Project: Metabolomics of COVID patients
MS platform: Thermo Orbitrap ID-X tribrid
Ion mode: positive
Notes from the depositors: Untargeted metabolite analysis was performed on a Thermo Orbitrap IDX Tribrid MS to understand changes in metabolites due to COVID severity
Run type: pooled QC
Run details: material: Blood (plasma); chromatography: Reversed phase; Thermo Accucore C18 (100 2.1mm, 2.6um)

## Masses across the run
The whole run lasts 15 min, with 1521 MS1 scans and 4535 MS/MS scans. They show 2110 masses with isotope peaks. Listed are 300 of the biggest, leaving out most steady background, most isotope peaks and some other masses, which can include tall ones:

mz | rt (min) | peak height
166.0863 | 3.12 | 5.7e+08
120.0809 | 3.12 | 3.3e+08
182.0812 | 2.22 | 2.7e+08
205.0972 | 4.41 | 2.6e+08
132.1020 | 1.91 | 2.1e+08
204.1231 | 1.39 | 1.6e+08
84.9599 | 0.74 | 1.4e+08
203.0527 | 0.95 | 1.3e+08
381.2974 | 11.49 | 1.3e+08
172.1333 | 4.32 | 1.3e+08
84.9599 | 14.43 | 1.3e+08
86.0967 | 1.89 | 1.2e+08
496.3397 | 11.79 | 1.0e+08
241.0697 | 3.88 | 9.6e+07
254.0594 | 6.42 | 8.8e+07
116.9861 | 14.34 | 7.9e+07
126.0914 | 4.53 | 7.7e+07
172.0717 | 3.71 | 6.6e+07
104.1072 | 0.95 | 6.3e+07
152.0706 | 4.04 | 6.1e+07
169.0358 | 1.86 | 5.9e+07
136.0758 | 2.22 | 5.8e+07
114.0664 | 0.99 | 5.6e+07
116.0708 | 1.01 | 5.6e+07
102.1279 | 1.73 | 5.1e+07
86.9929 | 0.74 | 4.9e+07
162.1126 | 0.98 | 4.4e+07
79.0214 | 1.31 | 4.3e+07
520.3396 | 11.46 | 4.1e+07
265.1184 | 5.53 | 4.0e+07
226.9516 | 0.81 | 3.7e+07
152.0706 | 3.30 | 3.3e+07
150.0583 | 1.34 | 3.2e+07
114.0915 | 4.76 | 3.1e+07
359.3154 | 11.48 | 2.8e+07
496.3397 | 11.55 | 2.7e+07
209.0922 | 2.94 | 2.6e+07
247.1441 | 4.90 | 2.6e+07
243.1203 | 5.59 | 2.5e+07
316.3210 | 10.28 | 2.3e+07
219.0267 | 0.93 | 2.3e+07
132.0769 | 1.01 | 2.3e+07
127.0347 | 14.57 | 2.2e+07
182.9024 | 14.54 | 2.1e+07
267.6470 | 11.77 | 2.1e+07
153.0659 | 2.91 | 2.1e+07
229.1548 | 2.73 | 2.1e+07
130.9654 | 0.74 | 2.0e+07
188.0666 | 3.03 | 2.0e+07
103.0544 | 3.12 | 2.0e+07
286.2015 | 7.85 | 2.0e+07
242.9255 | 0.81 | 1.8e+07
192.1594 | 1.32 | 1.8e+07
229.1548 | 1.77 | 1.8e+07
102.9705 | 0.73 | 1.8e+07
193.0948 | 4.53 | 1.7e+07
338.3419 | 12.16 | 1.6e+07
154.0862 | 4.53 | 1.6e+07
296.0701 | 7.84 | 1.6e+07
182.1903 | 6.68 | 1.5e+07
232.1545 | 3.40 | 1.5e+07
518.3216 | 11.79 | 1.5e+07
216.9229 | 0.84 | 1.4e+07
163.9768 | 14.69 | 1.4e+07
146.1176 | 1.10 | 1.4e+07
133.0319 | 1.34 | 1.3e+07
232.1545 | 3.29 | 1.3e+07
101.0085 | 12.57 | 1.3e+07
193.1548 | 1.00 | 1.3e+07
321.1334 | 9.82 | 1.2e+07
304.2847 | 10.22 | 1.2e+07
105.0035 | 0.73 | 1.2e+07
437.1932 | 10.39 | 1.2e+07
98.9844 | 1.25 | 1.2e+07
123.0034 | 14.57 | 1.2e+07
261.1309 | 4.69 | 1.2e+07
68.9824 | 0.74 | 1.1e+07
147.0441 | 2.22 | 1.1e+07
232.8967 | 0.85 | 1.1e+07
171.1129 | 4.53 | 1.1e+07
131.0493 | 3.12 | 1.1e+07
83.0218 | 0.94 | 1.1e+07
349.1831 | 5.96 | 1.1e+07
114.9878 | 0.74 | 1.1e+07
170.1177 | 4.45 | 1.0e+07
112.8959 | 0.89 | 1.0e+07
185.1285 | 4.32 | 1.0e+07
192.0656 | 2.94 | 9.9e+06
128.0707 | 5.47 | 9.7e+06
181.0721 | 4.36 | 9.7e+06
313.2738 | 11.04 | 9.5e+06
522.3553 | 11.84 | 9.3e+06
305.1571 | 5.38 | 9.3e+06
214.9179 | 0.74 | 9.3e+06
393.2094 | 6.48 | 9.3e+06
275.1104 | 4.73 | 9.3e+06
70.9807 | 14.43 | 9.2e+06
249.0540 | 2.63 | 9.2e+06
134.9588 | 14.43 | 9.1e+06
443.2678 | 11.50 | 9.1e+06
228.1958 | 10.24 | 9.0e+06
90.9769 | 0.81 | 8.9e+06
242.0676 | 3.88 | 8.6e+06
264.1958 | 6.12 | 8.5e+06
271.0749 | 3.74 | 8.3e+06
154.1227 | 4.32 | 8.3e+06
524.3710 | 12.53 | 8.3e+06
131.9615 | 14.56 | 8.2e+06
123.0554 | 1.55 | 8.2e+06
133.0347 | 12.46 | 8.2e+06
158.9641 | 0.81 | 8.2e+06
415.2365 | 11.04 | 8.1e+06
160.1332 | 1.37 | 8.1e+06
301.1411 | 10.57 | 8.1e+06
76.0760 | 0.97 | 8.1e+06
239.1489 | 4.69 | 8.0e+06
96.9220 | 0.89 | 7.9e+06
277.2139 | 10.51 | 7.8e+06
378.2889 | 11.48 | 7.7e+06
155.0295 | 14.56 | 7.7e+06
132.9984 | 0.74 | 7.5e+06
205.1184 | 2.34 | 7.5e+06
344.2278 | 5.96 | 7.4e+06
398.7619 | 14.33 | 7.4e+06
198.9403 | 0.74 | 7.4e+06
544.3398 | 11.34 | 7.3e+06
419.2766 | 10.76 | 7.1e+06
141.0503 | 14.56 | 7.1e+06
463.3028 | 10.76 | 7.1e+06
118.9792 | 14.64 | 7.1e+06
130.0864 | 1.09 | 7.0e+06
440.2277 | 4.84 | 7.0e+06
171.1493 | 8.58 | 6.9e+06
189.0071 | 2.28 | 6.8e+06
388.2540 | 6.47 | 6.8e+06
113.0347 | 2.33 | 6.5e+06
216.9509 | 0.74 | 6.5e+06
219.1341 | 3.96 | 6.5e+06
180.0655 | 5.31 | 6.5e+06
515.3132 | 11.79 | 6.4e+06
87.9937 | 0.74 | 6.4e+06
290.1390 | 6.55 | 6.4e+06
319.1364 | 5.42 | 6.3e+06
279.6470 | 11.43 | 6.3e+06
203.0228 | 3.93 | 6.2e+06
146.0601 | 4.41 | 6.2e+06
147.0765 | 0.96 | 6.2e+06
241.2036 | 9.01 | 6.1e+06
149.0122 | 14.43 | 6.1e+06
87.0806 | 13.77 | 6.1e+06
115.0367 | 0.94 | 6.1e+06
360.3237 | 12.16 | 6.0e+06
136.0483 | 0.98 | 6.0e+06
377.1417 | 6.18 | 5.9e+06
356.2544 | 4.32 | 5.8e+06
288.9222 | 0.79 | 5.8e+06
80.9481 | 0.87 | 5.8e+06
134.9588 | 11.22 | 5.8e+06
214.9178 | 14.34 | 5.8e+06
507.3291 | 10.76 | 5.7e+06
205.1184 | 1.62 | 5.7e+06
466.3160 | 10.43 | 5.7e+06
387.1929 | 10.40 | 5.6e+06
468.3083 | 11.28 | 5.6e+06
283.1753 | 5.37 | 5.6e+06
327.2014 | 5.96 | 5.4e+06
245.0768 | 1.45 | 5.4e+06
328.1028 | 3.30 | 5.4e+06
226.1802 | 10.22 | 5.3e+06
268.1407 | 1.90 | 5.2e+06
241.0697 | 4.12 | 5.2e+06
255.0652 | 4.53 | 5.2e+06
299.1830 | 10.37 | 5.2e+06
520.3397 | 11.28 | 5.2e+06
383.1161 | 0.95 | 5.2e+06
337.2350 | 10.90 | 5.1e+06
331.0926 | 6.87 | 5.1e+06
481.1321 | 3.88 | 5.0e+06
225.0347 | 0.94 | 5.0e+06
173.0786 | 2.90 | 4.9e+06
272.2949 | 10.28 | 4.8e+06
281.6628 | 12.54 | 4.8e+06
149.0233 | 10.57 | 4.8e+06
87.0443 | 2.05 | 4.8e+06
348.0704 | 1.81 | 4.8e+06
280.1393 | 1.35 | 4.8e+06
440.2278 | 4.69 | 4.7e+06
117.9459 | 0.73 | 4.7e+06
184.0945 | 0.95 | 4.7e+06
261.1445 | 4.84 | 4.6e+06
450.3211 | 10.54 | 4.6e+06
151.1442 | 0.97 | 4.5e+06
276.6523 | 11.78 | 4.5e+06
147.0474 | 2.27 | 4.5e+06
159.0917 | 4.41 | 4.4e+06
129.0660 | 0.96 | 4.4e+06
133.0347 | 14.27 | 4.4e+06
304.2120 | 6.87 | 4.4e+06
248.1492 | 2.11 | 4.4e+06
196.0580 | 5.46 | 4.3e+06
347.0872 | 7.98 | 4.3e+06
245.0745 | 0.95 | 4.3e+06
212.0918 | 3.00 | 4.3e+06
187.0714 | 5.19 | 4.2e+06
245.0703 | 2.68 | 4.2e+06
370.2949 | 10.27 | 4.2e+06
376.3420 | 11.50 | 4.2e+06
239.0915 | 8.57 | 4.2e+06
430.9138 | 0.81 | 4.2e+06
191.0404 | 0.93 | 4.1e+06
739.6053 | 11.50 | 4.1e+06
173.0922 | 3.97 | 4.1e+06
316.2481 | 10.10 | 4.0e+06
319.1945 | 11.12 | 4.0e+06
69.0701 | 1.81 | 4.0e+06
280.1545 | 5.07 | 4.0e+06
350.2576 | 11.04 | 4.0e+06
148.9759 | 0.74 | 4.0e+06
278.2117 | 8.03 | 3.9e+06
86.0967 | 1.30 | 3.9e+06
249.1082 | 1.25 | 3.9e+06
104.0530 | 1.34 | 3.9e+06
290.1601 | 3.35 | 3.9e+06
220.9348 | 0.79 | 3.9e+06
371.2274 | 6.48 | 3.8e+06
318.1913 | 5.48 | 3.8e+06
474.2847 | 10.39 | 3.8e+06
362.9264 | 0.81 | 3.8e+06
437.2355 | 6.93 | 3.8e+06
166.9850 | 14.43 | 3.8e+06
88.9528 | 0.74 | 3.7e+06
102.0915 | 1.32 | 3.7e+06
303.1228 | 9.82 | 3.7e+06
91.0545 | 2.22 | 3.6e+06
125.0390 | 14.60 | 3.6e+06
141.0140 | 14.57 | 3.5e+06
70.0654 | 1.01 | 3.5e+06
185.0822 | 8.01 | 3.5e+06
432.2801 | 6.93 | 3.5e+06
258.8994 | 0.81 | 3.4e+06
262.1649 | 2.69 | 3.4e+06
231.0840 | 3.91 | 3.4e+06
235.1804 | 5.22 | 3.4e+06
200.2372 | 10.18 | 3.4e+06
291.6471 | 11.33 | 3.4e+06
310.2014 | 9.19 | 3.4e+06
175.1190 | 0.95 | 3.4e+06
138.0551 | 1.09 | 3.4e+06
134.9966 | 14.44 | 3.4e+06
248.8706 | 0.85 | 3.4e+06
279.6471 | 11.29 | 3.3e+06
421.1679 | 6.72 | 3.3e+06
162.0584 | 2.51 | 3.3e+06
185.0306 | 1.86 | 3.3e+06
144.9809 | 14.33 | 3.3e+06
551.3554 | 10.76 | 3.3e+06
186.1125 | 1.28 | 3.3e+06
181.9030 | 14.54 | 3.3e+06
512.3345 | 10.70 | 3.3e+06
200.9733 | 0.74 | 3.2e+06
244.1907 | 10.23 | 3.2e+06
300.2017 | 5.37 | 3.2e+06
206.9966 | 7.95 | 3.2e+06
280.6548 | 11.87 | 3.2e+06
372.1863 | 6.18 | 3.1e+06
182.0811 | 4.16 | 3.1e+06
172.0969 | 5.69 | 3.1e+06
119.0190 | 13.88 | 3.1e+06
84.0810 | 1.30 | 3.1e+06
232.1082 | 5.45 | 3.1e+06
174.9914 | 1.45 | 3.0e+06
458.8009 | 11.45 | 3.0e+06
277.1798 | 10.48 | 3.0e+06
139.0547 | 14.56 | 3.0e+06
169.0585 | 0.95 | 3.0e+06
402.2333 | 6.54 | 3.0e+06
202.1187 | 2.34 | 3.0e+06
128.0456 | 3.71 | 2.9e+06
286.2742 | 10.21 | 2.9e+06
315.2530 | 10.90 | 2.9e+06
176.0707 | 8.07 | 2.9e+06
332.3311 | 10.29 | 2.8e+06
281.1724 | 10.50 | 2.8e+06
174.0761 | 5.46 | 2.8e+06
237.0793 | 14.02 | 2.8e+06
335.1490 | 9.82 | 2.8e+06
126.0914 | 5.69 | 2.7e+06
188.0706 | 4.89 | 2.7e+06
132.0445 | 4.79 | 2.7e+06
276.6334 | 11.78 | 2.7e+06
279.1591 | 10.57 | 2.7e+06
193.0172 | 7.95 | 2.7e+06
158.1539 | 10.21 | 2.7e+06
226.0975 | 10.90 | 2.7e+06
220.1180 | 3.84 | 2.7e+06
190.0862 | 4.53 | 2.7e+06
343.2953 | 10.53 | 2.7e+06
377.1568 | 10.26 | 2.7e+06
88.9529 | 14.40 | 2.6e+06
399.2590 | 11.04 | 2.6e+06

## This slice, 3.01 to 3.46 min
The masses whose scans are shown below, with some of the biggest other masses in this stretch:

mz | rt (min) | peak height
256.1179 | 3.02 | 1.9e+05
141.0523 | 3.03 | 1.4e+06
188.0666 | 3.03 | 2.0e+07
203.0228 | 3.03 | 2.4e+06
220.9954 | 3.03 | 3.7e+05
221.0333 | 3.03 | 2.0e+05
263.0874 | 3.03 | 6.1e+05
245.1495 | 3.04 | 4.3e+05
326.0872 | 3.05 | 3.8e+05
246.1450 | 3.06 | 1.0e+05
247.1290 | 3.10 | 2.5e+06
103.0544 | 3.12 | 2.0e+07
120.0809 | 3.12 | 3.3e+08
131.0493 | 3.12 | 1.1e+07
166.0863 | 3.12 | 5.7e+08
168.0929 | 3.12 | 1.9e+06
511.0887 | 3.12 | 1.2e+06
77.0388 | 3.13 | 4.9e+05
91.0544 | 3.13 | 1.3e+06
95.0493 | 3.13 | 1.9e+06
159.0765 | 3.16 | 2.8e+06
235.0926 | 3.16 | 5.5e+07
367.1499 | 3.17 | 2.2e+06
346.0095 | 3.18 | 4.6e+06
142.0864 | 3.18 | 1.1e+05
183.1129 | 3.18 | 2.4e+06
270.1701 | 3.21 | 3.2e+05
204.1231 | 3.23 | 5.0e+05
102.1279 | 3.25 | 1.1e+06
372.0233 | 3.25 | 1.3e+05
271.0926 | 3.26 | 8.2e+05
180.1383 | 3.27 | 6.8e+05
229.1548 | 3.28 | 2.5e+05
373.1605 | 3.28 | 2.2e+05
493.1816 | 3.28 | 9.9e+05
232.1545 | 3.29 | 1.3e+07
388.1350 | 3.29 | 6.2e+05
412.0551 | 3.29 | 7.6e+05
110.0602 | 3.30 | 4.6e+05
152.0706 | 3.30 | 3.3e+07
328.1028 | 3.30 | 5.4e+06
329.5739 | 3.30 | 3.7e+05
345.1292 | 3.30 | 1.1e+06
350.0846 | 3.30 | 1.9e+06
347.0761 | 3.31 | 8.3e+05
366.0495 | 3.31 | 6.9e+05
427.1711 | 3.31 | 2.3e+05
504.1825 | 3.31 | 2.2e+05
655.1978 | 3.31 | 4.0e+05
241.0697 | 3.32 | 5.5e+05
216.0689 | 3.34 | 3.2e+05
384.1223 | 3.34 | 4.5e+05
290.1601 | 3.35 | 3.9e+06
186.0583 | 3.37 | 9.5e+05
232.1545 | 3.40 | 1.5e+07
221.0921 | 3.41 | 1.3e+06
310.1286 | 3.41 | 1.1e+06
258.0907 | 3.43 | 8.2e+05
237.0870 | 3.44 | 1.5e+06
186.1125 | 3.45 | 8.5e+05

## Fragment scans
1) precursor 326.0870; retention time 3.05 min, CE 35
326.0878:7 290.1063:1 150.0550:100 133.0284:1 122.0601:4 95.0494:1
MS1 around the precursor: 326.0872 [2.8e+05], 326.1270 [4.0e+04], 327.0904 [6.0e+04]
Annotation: Ion C14H16NO8+, likely [M+H]+ of C14H15NO8; structure open. Likely class: Organooxygen compounds.

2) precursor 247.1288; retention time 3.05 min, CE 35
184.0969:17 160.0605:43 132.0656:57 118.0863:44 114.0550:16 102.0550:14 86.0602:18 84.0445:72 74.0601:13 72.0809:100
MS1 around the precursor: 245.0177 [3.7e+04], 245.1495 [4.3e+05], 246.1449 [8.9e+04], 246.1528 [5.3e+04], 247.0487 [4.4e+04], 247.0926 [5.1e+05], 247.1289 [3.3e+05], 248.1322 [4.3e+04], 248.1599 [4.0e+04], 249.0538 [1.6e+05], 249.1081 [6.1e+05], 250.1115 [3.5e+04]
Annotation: Losses from the precursor: C5H7NO3 to 118.0863. Tentatively gamma-glutamylvaline, CC(C)C(NC(=O)CCC(N)C(=O)O)C(=O)O (C10H18N2O5, [M+H]+). Likely class: Carboxylic acids and derivatives. The spectrum may be mixed.
Candidates for C10H18N2O5 [M+H]+, with the chance of each:
  gamma-glutamylvaline, CC(C)C(NC(=O)CCC(N)C(=O)O)C(=O)O: 66%
  2-amino-5-[[(1S)-1-carboxybutyl]amino]-5-oxopentanoic acid, CCCC(NC(=O)CCC(N)C(=O)O)C(=O)O: 4%
  other: 30%

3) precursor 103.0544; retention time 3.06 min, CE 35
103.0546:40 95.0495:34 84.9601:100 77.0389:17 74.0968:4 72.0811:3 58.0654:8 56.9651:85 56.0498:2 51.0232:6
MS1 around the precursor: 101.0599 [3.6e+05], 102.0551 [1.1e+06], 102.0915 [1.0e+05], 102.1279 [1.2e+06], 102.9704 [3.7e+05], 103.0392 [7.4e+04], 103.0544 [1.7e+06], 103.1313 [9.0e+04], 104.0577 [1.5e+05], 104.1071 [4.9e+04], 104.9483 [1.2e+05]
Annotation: The ion is C8H7+. May be an in-source fragment. Some main peaks are unassigned, so the spectrum may be mixed.

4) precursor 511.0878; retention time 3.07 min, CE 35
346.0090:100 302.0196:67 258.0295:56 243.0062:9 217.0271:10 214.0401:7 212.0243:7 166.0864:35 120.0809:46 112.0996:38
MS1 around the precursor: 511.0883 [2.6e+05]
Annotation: Low-mass fragments fit 166.0864 C9H12NO2+, 120.0809 C8H10N+.

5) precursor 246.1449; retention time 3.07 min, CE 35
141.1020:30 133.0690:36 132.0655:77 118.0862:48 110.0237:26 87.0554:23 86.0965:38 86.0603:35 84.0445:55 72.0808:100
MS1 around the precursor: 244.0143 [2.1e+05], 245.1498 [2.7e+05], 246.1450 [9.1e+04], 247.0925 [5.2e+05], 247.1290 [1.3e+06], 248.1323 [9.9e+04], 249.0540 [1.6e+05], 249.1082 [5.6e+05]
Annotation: Tentative composition C10H20N3O4+. Likely class: Carboxylic acids and derivatives.

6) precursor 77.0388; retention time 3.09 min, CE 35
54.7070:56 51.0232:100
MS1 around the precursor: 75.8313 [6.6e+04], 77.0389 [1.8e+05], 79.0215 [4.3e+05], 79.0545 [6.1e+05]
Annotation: Elutes with scan 3, whose fragments include this mass, so it may be a piece broken off in the ion source. From this scan alone: The ion is C6H5+. This ion alone may not settle the call.

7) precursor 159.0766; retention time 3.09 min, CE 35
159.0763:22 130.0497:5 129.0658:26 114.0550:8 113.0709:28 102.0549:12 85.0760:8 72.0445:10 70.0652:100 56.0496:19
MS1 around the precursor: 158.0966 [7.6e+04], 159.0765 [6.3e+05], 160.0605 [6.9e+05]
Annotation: Losses from the precursor: CH2O to 129.0658, CH2O2 to 113.0709. The ion is C6H11N2O3+. A better scan would help confirm this.

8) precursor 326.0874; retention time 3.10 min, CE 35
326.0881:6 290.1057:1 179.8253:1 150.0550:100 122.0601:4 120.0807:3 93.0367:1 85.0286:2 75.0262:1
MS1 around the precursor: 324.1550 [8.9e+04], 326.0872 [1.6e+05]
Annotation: Losses from the precursor: C6H8O6 to 150.0550. Ion C14H16NO8+, likely [M+H]+ of C14H15NO8; structure open. Likely class: Organooxygen compounds. A better scan would help confirm this.

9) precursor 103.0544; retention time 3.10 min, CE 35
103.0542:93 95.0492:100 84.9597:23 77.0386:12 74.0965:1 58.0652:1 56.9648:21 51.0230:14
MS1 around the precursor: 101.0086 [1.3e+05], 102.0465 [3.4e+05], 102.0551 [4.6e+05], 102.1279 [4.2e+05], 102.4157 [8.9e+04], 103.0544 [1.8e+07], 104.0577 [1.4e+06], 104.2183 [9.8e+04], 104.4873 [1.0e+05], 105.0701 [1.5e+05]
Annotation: The ion is C8H7+. May be an in-source fragment. Some main peaks are unassigned, so the spectrum may be mixed.

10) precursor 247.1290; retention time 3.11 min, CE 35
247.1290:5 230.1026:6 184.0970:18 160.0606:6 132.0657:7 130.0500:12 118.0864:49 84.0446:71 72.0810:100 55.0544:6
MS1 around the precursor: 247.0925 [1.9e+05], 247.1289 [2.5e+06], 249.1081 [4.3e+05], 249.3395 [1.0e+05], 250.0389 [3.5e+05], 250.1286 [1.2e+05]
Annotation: Losses from the precursor: C5H7NO3 to 118.0864. [M+H]+ of C10H18N2O5, probably gamma-glutamylvaline, CC(C)C(NC(=O)CCC(N)C(=O)O)C(=O)O.
Candidates for C10H18N2O5 [M+H]+, with the chance of each:
  gamma-glutamylvaline, CC(C)C(NC(=O)CCC(N)C(=O)O)C(=O)O: 71%
  2-amino-5-[[(1S)-1-carboxybutyl]amino]-5-oxopentanoic acid, CCCC(NC(=O)CCC(N)C(=O)O)C(=O)O: 4%
  other: 25%

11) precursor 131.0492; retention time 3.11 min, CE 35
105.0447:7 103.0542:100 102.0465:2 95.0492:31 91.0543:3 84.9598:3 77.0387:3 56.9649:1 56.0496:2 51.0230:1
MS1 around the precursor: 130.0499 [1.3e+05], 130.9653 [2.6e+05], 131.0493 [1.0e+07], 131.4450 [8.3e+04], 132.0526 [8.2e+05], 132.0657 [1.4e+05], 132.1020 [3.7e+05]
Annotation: The ion is C9H7O+.

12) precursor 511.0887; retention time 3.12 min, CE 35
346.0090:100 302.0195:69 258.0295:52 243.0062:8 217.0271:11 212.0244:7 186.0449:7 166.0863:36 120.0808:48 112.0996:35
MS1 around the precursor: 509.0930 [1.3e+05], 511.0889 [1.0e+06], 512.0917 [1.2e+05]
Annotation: Low-mass fragments fit 166.0863 C9H12NO2+, 120.0808 C8H10N+.

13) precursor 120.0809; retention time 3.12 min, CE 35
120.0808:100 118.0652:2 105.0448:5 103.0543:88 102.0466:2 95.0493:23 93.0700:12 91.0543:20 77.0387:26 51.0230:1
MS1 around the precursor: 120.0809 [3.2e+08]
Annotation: The ion is C8H10N+. May be an in-source fragment.

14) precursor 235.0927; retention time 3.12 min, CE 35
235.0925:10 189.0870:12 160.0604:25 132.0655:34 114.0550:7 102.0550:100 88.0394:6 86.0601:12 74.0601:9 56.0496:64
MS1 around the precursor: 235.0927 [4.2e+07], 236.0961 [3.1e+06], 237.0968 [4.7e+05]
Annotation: Losses from the precursor: CH2O2 to 189.0870, C2H5NO2 to 160.0604. [M+H]+ of C8H14N2O6, probably Ethylenediaminetriacetic acid, O=C(O)CNCCN(CC(=O)O)CC(=O)O. Likely class: Carboxylic acids and derivatives.
Candidates for C8H14N2O6 [M+H]+, with the chance of each:
  Ethylenediaminetriacetic acid, O=C(O)CNCCN(CC(=O)O)CC(=O)O: 71%
  other: 29%

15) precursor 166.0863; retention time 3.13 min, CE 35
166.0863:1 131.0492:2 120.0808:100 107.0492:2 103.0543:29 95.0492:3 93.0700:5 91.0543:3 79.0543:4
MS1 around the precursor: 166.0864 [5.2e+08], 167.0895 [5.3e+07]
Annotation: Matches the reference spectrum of Phenylalanine. Formula C9H11NO2, ion [M+H]+, structure NC(Cc1ccccc1)C(=O)O. Class: Organic acids and derivatives / Carboxylic acids and derivatives.

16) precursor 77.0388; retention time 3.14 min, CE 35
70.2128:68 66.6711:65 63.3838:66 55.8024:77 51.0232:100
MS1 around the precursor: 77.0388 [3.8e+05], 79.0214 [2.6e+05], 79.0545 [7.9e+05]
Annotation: Elutes with scan 3, which has this ion among its fragments, so it may be a piece formed before the scan. Going by this scan only: The ion is C6H5+. This ion alone may not settle the call. Some main peaks are unassigned, so the spectrum may be mixed.

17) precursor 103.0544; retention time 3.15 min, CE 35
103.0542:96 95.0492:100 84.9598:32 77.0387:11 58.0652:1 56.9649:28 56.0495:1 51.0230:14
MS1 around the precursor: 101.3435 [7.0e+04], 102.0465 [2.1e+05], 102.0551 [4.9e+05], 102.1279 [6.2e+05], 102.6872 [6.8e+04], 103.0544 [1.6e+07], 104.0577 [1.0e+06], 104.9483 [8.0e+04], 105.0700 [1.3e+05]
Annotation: Comes out with scan 15, whose fragments include this mass, so it may be a piece formed before the scan. Going by this scan only: The ion is C8H7+. May be an in-source fragment. Some main peaks are unassigned, so the spectrum may be mixed.

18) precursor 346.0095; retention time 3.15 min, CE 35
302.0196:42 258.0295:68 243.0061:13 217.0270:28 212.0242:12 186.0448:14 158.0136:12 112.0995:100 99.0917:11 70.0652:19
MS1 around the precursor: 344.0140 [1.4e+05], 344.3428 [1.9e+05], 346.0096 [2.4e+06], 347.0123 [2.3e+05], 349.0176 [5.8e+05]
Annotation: Likely iron adduct ion: FeC10H14N2O8+. A better scan would help confirm this.

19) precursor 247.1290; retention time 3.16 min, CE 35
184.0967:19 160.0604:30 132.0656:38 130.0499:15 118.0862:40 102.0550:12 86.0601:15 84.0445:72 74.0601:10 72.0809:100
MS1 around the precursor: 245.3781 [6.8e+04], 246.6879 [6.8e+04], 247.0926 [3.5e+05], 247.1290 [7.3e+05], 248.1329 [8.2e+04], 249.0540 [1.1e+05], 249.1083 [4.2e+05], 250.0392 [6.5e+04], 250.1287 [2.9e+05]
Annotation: Losses from the precursor: C5H7NO3 to 118.0862. Tentatively gamma-glutamylvaline, CC(C)C(NC(=O)CCC(N)C(=O)O)C(=O)O (C10H18N2O5, [M+H]+).
Candidates for C10H18N2O5 [M+H]+, with the chance of each:
  gamma-glutamylvaline, CC(C)C(NC(=O)CCC(N)C(=O)O)C(=O)O: 68%
  2-amino-5-[[(1S)-1-carboxybutyl]amino]-5-oxopentanoic acid, CCCC(NC(=O)CCC(N)C(=O)O)C(=O)O: 4%
  other: 28%

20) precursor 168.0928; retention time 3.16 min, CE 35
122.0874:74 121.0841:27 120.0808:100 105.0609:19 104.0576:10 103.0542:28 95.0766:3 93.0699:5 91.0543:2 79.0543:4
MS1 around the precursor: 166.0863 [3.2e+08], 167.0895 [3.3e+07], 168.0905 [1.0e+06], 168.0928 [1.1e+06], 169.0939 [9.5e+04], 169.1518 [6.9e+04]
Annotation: Losses from the precursor: CH2O2 to 122.0874. [M+H]+ of C9H11NO2, probably Phenylalanine, NC(Cc1ccccc1)C(=O)O. Likely class: Carboxylic acids and derivatives. The selected precursor is its M+2 isotope peak. The spectrum may be mixed.

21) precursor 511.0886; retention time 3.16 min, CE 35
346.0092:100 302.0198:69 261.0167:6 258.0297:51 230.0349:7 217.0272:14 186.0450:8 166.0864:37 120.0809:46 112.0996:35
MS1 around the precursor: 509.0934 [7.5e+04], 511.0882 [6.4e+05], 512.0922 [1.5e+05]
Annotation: Low-mass fragments fit 166.0864 C9H12NO2+, 120.0809 C8H10N+.

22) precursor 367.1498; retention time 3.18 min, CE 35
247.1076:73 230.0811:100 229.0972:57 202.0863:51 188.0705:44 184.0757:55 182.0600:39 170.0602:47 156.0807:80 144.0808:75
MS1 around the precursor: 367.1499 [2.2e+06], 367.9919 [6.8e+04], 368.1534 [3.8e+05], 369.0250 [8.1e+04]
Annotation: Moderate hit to 1-beta-D-Glucopyranosyl-L-tryptophan, NC(Cc1cn(C2OC(CO)C(O)C(O)C2O)c2ccccc12)C(=O)O; C17H22N2O7 as [M+H]+. The formula is firmer than the structure.

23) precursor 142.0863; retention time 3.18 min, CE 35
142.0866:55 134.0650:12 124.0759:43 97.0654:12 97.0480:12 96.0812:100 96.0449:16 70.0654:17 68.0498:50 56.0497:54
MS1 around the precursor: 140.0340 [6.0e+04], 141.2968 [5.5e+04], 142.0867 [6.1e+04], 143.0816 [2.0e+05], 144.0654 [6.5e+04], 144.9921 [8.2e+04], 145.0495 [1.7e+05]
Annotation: The ion is C7H12NO2+.

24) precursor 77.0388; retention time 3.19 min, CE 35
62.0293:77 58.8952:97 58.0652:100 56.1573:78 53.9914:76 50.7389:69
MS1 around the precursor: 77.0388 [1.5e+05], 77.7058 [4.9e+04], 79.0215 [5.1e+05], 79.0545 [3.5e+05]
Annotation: Elutes with scan 3, which has this ion among its fragments, so it may be a piece formed before the scan. Without that clue: The ion is C6H5+. May be an in-source fragment. Some main peaks are unassigned, so the spectrum may be mixed.

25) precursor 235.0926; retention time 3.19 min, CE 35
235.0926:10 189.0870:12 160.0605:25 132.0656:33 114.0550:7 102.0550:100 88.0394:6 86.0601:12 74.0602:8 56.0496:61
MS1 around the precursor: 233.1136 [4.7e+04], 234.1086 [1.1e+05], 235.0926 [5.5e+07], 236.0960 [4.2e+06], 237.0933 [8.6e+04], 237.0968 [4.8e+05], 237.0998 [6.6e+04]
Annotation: Losses from the precursor: CH2O2 to 189.0870, C2H5NO2 to 160.0605. [M+H]+ of C8H14N2O6, probably Ethylenediaminetriacetic acid, O=C(O)CNCCN(CC(=O)O)CC(=O)O. Likely class: Carboxylic acids and derivatives.
Candidates for C8H14N2O6 [M+H]+, with the chance of each:
  Ethylenediaminetriacetic acid, O=C(O)CNCCN(CC(=O)O)CC(=O)O: 71%
  other: 29%

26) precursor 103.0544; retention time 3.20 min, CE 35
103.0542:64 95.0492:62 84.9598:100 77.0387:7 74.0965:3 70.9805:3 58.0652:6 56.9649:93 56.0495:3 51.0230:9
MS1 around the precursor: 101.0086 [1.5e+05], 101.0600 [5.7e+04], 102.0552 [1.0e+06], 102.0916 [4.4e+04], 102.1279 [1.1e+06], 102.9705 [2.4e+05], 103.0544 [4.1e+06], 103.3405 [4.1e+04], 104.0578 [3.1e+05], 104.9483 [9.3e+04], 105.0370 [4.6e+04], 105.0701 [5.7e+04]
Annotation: Comes out with scan 15, whose fragments include this mass, so it may be a piece broken off in the ion source. Without that clue: The ion is C8H7+. May be an in-source fragment. Some main peaks are unassigned, so the spectrum may be mixed.

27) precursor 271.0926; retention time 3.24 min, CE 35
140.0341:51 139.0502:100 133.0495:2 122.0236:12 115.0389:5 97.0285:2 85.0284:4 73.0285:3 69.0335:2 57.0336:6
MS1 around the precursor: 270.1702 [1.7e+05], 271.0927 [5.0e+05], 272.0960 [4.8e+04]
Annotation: Ion C11H15N2O6+, likely [M+H]+ of C11H14N2O6; structure open.
Candidates for C11H14N2O6 [M+H]+, with the chance of each:
  1 Beta-ribofuranosylpyridin-4-one 3-carboxamide, NC(=O)c1cn(C2OC(CO)C(O)C2O)ccc1=O: 14%
  NC(=O)c1cccn(C2OC(CO)C(O)C2O)c1=O: 6%
  other: 80%

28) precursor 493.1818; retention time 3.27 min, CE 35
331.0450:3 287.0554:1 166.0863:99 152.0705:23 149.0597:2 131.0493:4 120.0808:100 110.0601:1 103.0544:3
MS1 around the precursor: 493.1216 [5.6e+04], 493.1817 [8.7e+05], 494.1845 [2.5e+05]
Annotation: The ion is best explained as C23H29N2O10+.

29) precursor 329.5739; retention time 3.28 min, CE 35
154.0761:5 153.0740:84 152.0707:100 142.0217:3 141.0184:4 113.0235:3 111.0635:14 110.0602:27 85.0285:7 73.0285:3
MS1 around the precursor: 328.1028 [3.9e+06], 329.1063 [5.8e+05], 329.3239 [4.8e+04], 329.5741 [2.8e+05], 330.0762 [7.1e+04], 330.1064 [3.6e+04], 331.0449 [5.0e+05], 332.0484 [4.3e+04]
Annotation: Low-mass fragments fit 110.0602 C6H8NO+, 85.0285 C4H5O2+. The spectrum may be mixed.

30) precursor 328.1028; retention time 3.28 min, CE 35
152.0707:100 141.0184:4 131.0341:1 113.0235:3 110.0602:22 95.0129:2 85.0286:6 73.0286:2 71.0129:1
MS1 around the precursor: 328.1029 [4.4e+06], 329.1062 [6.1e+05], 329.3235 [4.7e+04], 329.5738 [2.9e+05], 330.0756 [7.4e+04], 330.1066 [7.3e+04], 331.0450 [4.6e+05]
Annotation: Neutral formula C14H17NO8 ([M+H]+); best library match Acetaminophen glucuronide, SMILES CC(O)=Nc1ccc(OC2OC(C(=O)O)C(O)C(O)C2O)cc1. No standard was run, so an isomer is possible.

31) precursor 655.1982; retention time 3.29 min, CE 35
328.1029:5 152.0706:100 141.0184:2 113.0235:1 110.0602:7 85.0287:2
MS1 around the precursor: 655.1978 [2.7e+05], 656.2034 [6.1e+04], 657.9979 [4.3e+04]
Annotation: Elutes with scan 30, and together they fit one molecule, C14H17NO8, as [M+H]+ there and [2M+H]+ here. That would make the ion C28H35N2O16+.

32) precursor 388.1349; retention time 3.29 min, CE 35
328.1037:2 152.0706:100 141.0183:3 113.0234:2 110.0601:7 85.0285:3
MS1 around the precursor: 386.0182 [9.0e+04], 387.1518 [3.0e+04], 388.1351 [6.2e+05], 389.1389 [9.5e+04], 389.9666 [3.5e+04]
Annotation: Tentative composition C15H22N3O9+.

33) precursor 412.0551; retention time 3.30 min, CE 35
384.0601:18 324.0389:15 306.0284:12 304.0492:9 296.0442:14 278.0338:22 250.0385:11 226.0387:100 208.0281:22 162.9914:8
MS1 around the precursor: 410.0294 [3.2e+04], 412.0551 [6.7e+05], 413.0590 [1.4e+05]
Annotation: Losses from the precursor: CO to 384.0601.

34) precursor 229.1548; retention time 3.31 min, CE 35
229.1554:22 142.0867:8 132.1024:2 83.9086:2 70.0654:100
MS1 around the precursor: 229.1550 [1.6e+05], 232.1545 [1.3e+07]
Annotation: Tentatively Pro-ile, CCC(C)C(NC(=O)C1CCCN1)C(=O)O or a related isomer (C11H20N2O3, [M+H]+). Likely class: Carboxylic acids and derivatives.
Candidates for C11H20N2O3 [M+H]+, with the chance of each:
  Pro-ile, CCC(C)C(NC(=O)C1CCCN1)C(=O)O: 44%
  other: 56%

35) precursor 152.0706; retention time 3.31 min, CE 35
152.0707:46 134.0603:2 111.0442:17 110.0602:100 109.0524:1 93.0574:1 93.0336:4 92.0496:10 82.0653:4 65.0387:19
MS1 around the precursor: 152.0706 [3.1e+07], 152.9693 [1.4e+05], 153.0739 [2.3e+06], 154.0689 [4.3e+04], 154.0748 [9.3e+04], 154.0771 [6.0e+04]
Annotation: The ion is C8H10NO2+. Likely class: Phenols.

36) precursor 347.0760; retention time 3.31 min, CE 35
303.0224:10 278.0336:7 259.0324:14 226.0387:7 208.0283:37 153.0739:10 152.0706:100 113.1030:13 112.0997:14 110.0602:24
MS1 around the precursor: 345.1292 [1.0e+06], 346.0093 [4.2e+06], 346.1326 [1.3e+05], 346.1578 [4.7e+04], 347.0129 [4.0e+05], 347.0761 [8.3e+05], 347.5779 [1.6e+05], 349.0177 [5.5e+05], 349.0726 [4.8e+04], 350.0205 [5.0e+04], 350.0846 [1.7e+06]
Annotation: Low-mass fragments fit 152.0706 C8H10NO2+, 110.0602 C6H8NO+.

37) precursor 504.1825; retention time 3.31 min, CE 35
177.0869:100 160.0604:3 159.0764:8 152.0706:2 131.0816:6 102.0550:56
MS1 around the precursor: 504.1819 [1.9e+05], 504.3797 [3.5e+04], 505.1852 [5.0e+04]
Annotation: Low-mass fragments fit 159.0764 C6H11N2O3+, 131.0816 C5H11N2O2+, 102.0550 C4H8NO2+. Candidate ion formulas, none certain: C20H30N3O12+, score 0.62. If right, neutral C20H29N3O12, [M+H]+.

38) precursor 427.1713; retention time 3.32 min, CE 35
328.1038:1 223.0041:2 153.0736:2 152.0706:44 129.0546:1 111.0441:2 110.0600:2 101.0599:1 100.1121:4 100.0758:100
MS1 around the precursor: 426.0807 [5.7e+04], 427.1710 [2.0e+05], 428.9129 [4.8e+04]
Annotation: Low-mass fragments fit 152.0706 C8H10NO2+, 100.0758 C5H10NO+. Candidate ion formulas, none certain: C19H27N2O9+, score 0.82. If right, neutral C19H26N2O9, [M+H]+.

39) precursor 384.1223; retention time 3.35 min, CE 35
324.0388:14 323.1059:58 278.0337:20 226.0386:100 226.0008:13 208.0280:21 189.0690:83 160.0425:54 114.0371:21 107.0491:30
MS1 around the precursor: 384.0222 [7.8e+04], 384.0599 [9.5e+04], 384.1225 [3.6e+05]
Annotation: Tentative composition C16H22N3O6S+. This ion alone may not settle the call.

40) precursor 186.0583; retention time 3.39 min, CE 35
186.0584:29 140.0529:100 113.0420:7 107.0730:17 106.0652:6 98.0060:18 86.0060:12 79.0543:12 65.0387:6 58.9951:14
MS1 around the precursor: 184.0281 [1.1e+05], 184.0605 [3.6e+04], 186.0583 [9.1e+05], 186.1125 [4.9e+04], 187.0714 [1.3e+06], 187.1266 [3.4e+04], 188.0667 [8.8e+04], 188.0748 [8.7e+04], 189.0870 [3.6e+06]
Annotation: Ion C8H12NO2S+, likely [M+H]+ of C8H11NO2S; structure open.

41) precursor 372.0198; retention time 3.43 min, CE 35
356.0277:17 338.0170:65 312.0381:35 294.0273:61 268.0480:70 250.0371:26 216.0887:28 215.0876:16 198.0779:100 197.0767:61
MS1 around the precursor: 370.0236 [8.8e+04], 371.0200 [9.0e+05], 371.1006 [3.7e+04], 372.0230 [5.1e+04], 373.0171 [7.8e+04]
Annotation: Unassigned.

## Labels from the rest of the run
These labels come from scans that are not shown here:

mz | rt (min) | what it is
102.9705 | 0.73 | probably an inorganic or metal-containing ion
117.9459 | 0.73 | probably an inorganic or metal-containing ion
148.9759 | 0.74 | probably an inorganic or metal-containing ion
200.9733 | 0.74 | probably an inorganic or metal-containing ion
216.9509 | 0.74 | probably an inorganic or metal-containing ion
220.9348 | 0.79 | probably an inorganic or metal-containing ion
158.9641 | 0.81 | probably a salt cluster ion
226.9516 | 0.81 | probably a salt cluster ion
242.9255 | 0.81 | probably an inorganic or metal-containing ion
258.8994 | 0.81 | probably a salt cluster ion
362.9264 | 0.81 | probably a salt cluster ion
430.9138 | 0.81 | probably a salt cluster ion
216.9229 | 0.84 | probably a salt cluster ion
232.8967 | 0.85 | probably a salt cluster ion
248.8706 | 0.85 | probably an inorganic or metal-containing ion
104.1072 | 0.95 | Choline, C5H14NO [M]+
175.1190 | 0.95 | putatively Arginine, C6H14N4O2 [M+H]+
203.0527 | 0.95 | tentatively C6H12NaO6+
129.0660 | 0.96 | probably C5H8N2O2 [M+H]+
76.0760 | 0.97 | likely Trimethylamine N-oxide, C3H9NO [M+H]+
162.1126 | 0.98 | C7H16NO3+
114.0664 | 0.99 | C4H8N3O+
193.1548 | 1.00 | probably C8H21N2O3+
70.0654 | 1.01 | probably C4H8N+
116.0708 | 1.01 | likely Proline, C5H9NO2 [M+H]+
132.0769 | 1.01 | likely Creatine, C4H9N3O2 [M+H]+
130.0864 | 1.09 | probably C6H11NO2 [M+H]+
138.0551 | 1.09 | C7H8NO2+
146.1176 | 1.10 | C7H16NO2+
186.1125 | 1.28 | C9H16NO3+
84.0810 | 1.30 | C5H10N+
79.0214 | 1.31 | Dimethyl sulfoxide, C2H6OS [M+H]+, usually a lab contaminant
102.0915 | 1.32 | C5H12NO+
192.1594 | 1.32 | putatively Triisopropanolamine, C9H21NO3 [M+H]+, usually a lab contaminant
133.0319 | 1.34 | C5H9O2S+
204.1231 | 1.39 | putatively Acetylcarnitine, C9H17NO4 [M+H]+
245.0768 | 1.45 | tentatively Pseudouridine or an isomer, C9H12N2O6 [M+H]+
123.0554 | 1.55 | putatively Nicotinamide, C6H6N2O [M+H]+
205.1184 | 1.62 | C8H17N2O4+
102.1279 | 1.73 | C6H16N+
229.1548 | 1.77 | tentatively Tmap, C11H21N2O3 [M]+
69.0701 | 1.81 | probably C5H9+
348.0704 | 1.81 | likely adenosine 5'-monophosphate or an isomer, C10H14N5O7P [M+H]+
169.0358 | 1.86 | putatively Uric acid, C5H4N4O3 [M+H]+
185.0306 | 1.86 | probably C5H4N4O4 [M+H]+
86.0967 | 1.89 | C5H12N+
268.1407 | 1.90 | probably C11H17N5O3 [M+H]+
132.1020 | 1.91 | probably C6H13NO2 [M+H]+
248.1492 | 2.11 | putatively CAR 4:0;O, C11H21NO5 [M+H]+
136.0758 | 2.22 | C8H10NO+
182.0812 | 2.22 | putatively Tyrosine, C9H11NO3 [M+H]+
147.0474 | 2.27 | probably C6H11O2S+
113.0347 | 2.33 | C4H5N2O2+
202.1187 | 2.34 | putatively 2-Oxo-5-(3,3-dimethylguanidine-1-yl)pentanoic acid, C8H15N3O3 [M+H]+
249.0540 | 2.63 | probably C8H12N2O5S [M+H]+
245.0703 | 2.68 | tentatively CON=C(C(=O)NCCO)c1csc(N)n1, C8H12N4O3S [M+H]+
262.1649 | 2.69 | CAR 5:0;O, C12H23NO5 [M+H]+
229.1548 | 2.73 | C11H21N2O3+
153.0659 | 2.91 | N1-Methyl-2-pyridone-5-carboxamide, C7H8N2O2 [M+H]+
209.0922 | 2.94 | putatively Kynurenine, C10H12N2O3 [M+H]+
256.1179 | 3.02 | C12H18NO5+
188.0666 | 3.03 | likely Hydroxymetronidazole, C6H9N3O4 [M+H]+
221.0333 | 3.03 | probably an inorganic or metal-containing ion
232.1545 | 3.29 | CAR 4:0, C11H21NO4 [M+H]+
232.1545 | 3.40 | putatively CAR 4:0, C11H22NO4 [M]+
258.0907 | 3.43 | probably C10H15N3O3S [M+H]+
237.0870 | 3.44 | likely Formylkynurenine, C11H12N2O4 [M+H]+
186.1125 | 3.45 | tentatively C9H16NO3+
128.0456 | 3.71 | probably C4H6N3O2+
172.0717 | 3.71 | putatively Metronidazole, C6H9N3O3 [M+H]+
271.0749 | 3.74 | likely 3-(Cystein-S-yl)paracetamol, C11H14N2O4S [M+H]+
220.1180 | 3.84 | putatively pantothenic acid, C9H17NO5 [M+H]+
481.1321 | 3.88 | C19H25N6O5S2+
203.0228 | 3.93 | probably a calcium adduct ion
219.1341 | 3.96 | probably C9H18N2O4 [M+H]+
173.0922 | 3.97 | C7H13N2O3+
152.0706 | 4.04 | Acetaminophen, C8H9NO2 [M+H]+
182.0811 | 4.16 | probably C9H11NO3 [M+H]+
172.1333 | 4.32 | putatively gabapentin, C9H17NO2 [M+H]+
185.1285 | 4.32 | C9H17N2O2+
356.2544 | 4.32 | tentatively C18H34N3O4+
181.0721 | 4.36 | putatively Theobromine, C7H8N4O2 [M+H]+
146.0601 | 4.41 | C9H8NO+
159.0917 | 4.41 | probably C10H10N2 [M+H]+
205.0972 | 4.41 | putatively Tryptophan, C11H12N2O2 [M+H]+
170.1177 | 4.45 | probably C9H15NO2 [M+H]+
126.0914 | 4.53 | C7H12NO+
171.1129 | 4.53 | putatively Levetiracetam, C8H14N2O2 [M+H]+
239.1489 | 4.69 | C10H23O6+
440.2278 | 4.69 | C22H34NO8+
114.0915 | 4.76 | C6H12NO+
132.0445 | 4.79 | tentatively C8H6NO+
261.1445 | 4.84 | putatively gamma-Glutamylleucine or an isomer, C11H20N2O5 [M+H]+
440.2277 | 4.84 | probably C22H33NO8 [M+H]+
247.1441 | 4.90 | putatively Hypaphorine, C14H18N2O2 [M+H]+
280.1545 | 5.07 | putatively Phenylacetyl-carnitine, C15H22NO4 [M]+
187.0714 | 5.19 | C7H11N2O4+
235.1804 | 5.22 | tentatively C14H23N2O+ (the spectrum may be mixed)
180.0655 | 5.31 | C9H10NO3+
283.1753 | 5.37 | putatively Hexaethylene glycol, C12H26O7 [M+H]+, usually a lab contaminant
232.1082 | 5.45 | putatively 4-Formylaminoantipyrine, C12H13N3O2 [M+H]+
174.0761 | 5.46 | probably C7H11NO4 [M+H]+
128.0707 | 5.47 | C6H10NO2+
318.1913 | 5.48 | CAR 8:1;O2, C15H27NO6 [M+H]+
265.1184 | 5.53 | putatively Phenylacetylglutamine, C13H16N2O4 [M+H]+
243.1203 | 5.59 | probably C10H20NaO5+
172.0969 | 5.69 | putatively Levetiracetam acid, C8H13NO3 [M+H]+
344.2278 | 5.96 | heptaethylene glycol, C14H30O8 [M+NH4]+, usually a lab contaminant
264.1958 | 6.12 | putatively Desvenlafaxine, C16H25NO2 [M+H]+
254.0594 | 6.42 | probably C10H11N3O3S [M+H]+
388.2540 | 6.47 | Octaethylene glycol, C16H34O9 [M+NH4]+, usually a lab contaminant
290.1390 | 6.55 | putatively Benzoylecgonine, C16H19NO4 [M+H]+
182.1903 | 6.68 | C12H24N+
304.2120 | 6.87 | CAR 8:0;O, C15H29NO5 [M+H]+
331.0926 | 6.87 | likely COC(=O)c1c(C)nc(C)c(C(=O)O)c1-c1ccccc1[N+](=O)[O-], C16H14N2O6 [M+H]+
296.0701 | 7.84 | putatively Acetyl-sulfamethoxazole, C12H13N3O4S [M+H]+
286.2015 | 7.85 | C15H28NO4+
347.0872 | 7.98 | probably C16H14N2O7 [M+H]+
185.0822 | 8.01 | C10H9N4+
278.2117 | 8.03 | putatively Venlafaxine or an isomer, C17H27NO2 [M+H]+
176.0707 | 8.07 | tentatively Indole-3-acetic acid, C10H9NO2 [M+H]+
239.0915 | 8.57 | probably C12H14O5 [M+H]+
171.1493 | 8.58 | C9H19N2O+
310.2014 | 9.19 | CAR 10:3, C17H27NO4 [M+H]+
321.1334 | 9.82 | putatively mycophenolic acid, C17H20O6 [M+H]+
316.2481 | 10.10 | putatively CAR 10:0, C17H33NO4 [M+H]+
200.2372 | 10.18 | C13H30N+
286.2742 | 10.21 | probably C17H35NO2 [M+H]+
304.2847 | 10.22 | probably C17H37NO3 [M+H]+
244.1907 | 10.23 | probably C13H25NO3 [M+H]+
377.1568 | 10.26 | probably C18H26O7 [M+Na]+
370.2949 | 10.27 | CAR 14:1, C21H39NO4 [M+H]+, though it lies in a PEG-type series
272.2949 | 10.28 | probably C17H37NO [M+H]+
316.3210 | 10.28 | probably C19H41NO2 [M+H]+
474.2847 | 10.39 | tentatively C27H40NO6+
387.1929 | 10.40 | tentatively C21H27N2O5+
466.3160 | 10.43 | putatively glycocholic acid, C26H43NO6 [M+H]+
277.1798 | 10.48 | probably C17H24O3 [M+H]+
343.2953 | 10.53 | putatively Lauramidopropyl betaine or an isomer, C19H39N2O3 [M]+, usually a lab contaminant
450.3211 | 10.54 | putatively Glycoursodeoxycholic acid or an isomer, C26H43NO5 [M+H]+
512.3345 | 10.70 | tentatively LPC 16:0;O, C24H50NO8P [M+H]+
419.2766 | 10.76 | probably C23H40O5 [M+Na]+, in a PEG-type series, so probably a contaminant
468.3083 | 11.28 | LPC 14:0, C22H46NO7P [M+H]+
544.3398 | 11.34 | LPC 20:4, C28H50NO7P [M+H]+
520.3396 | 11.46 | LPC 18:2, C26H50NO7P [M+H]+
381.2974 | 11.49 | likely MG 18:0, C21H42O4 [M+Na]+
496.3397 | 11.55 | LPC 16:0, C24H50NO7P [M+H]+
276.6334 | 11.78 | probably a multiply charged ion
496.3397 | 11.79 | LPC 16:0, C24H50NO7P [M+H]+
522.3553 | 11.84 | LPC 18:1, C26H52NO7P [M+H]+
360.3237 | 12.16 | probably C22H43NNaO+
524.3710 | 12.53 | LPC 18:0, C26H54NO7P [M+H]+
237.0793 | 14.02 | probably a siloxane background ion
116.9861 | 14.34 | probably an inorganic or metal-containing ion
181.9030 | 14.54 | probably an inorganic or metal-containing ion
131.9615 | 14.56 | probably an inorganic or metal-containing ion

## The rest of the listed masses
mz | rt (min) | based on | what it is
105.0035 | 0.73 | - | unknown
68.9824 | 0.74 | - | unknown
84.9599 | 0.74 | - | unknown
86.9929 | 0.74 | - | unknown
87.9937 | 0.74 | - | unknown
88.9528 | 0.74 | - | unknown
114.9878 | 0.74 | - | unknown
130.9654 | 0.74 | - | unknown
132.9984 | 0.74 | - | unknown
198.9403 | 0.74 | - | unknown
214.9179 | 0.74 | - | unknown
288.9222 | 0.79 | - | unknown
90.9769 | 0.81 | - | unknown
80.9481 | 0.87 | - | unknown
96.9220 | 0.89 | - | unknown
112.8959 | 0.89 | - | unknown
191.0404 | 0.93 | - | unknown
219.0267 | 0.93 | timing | probably [M+K]+ of the molecule that gives 203.0527 (tentatively C6H12O6)
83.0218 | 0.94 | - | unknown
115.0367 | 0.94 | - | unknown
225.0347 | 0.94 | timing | probably [M+2Na-H]+ of the molecule that gives 203.0527 (tentatively C6H12O6)
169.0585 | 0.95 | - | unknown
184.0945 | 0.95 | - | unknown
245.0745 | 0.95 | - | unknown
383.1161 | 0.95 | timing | probably [2M+Na]+ of the molecule that gives 203.0527 (tentatively C6H12O6)
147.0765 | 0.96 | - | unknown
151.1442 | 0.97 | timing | probably [2M+H]+ of the molecule that gives 76.0760 (likely Trimethylamine N-oxide)
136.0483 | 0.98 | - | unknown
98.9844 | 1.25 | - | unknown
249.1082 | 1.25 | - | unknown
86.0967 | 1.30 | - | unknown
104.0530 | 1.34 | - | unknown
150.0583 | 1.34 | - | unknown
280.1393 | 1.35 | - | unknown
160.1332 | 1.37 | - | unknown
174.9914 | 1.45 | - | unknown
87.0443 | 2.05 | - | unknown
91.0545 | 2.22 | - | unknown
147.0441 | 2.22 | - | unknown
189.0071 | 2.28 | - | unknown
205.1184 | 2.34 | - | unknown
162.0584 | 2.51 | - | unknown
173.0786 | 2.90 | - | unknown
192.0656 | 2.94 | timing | probably [M+H-NH3]+ of the molecule that gives 209.0922 (putatively Kynurenine)
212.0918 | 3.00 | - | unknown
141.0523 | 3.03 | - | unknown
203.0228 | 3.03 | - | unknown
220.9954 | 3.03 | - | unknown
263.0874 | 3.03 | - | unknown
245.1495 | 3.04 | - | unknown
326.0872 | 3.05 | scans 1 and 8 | probably C14H15NO8 [M+H]+
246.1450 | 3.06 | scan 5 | tentatively C10H20N3O4+
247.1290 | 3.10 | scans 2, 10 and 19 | likely gamma-glutamylvaline, C10H18N2O5 [M+H]+
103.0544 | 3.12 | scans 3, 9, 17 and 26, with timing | C8H7+, probably an in-source fragment of the molecule that gives 166.0863 (putatively Phenylalanine)
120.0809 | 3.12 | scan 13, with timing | C8H10N+, probably an in-source fragment of the molecule that gives 166.0863 (putatively Phenylalanine)
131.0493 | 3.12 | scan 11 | C9H7O+
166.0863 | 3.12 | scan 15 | putatively Phenylalanine, C9H11NO2 [M+H]+
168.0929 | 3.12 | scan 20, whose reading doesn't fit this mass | unknown
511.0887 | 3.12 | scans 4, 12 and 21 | unknown
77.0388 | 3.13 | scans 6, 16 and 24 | probably C6H5+
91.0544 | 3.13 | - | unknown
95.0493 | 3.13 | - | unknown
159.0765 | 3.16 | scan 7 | probably C6H11N2O3+
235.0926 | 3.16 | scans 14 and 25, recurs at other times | likely Ethylenediaminetriacetic acid, C8H14N2O6 [M+H]+ (perhaps background, or a peak's tail)
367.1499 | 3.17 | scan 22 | tentatively 1-beta-D-Glucopyranosyl-L-tryptophan or an isomer, C17H22N2O7 [M+H]+
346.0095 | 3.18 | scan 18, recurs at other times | probably an iron adduct ion (perhaps background, or a peak's tail)
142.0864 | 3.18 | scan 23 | C7H12NO2+
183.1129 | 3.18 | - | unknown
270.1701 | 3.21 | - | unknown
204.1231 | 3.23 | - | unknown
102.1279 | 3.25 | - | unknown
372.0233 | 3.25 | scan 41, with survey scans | probably an isotope peak of 370.0237
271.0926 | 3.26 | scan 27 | probably C11H14N2O6 [M+H]+
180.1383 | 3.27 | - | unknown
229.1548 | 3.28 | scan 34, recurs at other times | tentatively Pro-ile or an isomer, C11H20N2O3 [M+H]+ (perhaps background, or a peak's tail)
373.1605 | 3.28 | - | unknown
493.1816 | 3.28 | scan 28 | C23H29N2O10+
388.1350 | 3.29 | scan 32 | tentatively C15H22N3O9+
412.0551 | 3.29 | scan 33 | unknown
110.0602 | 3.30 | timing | probably an in-source fragment of the molecule that gives 328.1028 (putatively Acetaminophen glucuronide or an isomer)
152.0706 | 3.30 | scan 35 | C8H10NO2+
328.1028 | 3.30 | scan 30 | putatively Acetaminophen glucuronide or an isomer, C14H17NO8 [M+H]+
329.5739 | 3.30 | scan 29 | unknown
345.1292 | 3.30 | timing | probably [M+NH4]+ of the molecule that gives 328.1028 (putatively Acetaminophen glucuronide or an isomer)
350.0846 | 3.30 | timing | probably [M+Na]+ of the molecule that gives 328.1028 (putatively Acetaminophen glucuronide or an isomer)
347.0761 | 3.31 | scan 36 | unknown
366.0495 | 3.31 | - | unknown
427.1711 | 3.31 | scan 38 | unknown
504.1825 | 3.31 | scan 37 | unknown
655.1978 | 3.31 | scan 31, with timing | probably [2M+H]+ of the molecule that gives 328.1028 (putatively Acetaminophen glucuronide or an isomer)
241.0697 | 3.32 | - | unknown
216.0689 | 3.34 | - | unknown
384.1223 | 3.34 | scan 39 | tentatively C16H22N3O6S+
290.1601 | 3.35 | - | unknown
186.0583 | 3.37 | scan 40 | probably C8H11NO2S [M+H]+
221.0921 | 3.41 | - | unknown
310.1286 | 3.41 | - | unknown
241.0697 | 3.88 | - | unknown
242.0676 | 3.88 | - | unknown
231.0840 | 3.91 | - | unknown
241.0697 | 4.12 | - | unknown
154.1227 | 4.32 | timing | probably [M+H-H2O]+ of the molecule that gives 172.1333 (putatively gabapentin)
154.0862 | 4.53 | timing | probably [M+H-NH3]+ of the molecule that gives 171.1129 (putatively Levetiracetam)
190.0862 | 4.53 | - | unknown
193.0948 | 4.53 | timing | probably [M+Na]+ of the molecule that gives 171.1129 (putatively Levetiracetam)
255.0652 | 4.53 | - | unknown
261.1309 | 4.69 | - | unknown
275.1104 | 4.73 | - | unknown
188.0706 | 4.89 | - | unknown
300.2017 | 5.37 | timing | probably [M+NH4]+ of the molecule that gives 283.1753 (putatively Hexaethylene glycol), usually a lab contaminant
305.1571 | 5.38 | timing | probably [M+Na]+ of the molecule that gives 283.1753 (putatively Hexaethylene glycol), usually a lab contaminant
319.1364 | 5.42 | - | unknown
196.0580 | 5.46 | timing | probably [M+Na]+ of the molecule that gives 174.0761 (C7H11NO4)
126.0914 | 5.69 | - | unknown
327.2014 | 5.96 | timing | probably [M+H]+ of the molecule that gives 344.2278 (heptaethylene glycol), usually a lab contaminant
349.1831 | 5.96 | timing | probably [M+Na]+ of the molecule that gives 344.2278 (heptaethylene glycol), usually a lab contaminant
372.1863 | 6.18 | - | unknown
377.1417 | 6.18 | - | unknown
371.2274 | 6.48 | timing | probably [M+H]+ of the molecule that gives 388.2540 (Octaethylene glycol), usually a lab contaminant
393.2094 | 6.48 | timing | probably [M+Na]+ of the molecule that gives 388.2540 (Octaethylene glycol), usually a lab contaminant
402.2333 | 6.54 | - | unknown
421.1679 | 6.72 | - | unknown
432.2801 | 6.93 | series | probably a PEG-type polymer or detergent, one of a series with steps of C2H4O
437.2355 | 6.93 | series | probably a PEG-type polymer or detergent, one of a series with steps of C2H4O
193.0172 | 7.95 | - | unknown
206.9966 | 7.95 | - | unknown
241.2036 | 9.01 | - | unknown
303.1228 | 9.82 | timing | probably [M+H-H2O]+ of the molecule that gives 321.1334 (putatively mycophenolic acid)
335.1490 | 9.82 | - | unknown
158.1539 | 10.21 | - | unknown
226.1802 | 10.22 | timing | probably [M+H-H2O]+ of the molecule that gives 244.1907 (C13H25NO3)
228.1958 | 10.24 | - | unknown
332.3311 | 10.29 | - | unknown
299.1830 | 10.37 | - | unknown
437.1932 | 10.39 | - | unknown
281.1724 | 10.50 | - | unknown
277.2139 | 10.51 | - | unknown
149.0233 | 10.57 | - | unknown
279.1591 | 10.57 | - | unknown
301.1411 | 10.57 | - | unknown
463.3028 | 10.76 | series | probably a PEG-type polymer or detergent, one of a series with steps of C2H4O
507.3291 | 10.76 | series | probably a PEG-type polymer or detergent, one of a series with steps of C2H4O
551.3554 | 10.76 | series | probably a PEG-type polymer or detergent, one of a series with steps of C2H4O
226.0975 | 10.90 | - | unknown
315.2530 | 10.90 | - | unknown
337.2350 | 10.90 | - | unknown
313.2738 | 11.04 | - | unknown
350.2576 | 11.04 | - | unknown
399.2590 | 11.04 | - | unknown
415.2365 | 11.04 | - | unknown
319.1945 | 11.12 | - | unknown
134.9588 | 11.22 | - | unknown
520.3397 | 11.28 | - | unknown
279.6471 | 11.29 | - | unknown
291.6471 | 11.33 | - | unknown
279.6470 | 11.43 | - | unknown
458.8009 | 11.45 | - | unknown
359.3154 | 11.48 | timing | probably [M+H]+ of the molecule that gives 381.2974 (likely MG 18:0)
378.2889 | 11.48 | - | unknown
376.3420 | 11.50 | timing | probably [M+NH4]+ of the molecule that gives 381.2974 (likely MG 18:0)
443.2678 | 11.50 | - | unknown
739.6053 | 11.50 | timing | probably [2M+Na]+ of the molecule that gives 381.2974 (likely MG 18:0)
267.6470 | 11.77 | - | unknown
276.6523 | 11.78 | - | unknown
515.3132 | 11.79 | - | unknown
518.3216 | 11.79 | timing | probably [M+Na]+ of the molecule that gives 496.3397 (LPC 16:0)
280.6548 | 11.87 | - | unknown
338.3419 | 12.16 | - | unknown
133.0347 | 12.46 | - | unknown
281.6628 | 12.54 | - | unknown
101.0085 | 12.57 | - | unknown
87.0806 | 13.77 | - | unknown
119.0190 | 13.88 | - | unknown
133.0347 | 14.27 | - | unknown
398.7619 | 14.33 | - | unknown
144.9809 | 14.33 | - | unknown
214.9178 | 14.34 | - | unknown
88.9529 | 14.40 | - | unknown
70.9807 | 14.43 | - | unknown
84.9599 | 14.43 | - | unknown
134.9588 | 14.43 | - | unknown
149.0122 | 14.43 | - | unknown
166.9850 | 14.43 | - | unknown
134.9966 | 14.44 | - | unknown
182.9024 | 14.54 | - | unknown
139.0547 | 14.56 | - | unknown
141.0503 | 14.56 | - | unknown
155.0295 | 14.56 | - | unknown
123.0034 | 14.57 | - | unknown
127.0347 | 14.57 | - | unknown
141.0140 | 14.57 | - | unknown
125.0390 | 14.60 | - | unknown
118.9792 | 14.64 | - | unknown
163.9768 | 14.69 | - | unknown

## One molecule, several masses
- At 0.95 min, 4 masses probably come from one molecule, C6H12O6: 203.0527 [M+Na]+, 219.0267 [M+K]+, 225.0347 [M+2Na-H]+ and 383.1161 [2M+Na]+.
- At 0.97 min, 2 masses probably come from one molecule, likely Trimethylamine N-oxide (C3H9NO): 76.0760 [M+H]+ and 151.1442 [2M+H]+.
- At 2.94 min, 2 masses probably come from one molecule, putatively Kynurenine (C10H12N2O3): 209.0922 [M+H]+ and 192.0656 [M+H-NH3]+.
- At 3.12 min, 3 masses probably come from one molecule, putatively Phenylalanine (C9H11NO2): 166.0863 [M+H]+, 103.0544 fragment and 120.0809 fragment.
- At 3.30 min, 5 masses probably come from one molecule, putatively Acetaminophen glucuronide or an isomer (C14H17NO8): 328.1028 [M+H]+, 350.0846 [M+Na]+, 345.1292 [M+NH4]+, 655.1978 [2M+H]+ and 110.0602 fragment.
- At 4.32 min, 2 masses probably come from one molecule, putatively gabapentin (C9H17NO2): 172.1333 [M+H]+ and 154.1227 [M+H-H2O]+.
- At 4.53 min, 3 masses probably come from one molecule, putatively Levetiracetam (C8H14N2O2): 171.1129 [M+H]+, 193.0948 [M+Na]+ and 154.0862 [M+H-NH3]+.
- At 5.37 min, 3 masses probably come from one molecule, putatively Hexaethylene glycol (C12H26O7), usually a lab contaminant: 283.1753 [M+H]+, 305.1571 [M+Na]+ and 300.2017 [M+NH4]+.
- At 5.46 min, 2 masses probably come from one molecule, C7H11NO4: 174.0761 [M+H]+ and 196.0580 [M+Na]+.
- At 5.96 min, 3 masses probably come from one molecule, heptaethylene glycol (C14H30O8), usually a lab contaminant: 344.2278 [M+NH4]+, 327.2014 [M+H]+ and 349.1831 [M+Na]+.
- At 6.47 min, 3 masses probably come from one molecule, Octaethylene glycol (C16H34O9), usually a lab contaminant: 388.2540 [M+NH4]+, 371.2274 [M+H]+ and 393.2094 [M+Na]+.
- At 9.82 min, 2 masses probably come from one molecule, putatively mycophenolic acid (C17H20O6): 321.1334 [M+H]+ and 303.1228 [M+H-H2O]+.
- At 10.23 min, 2 masses probably come from one molecule, C13H25NO3: 244.1907 [M+H]+ and 226.1802 [M+H-H2O]+.
- At 11.49 min, 4 masses probably come from one molecule, likely MG 18:0 (C21H42O4): 381.2974 [M+Na]+, 359.3154 [M+H]+, 376.3420 [M+NH4]+ and 739.6053 [2M+Na]+.
- At 11.79 min, 2 masses probably come from one molecule, LPC 16:0 (C24H50NO7P): 496.3397 [M+H]+ and 518.3216 [M+Na]+.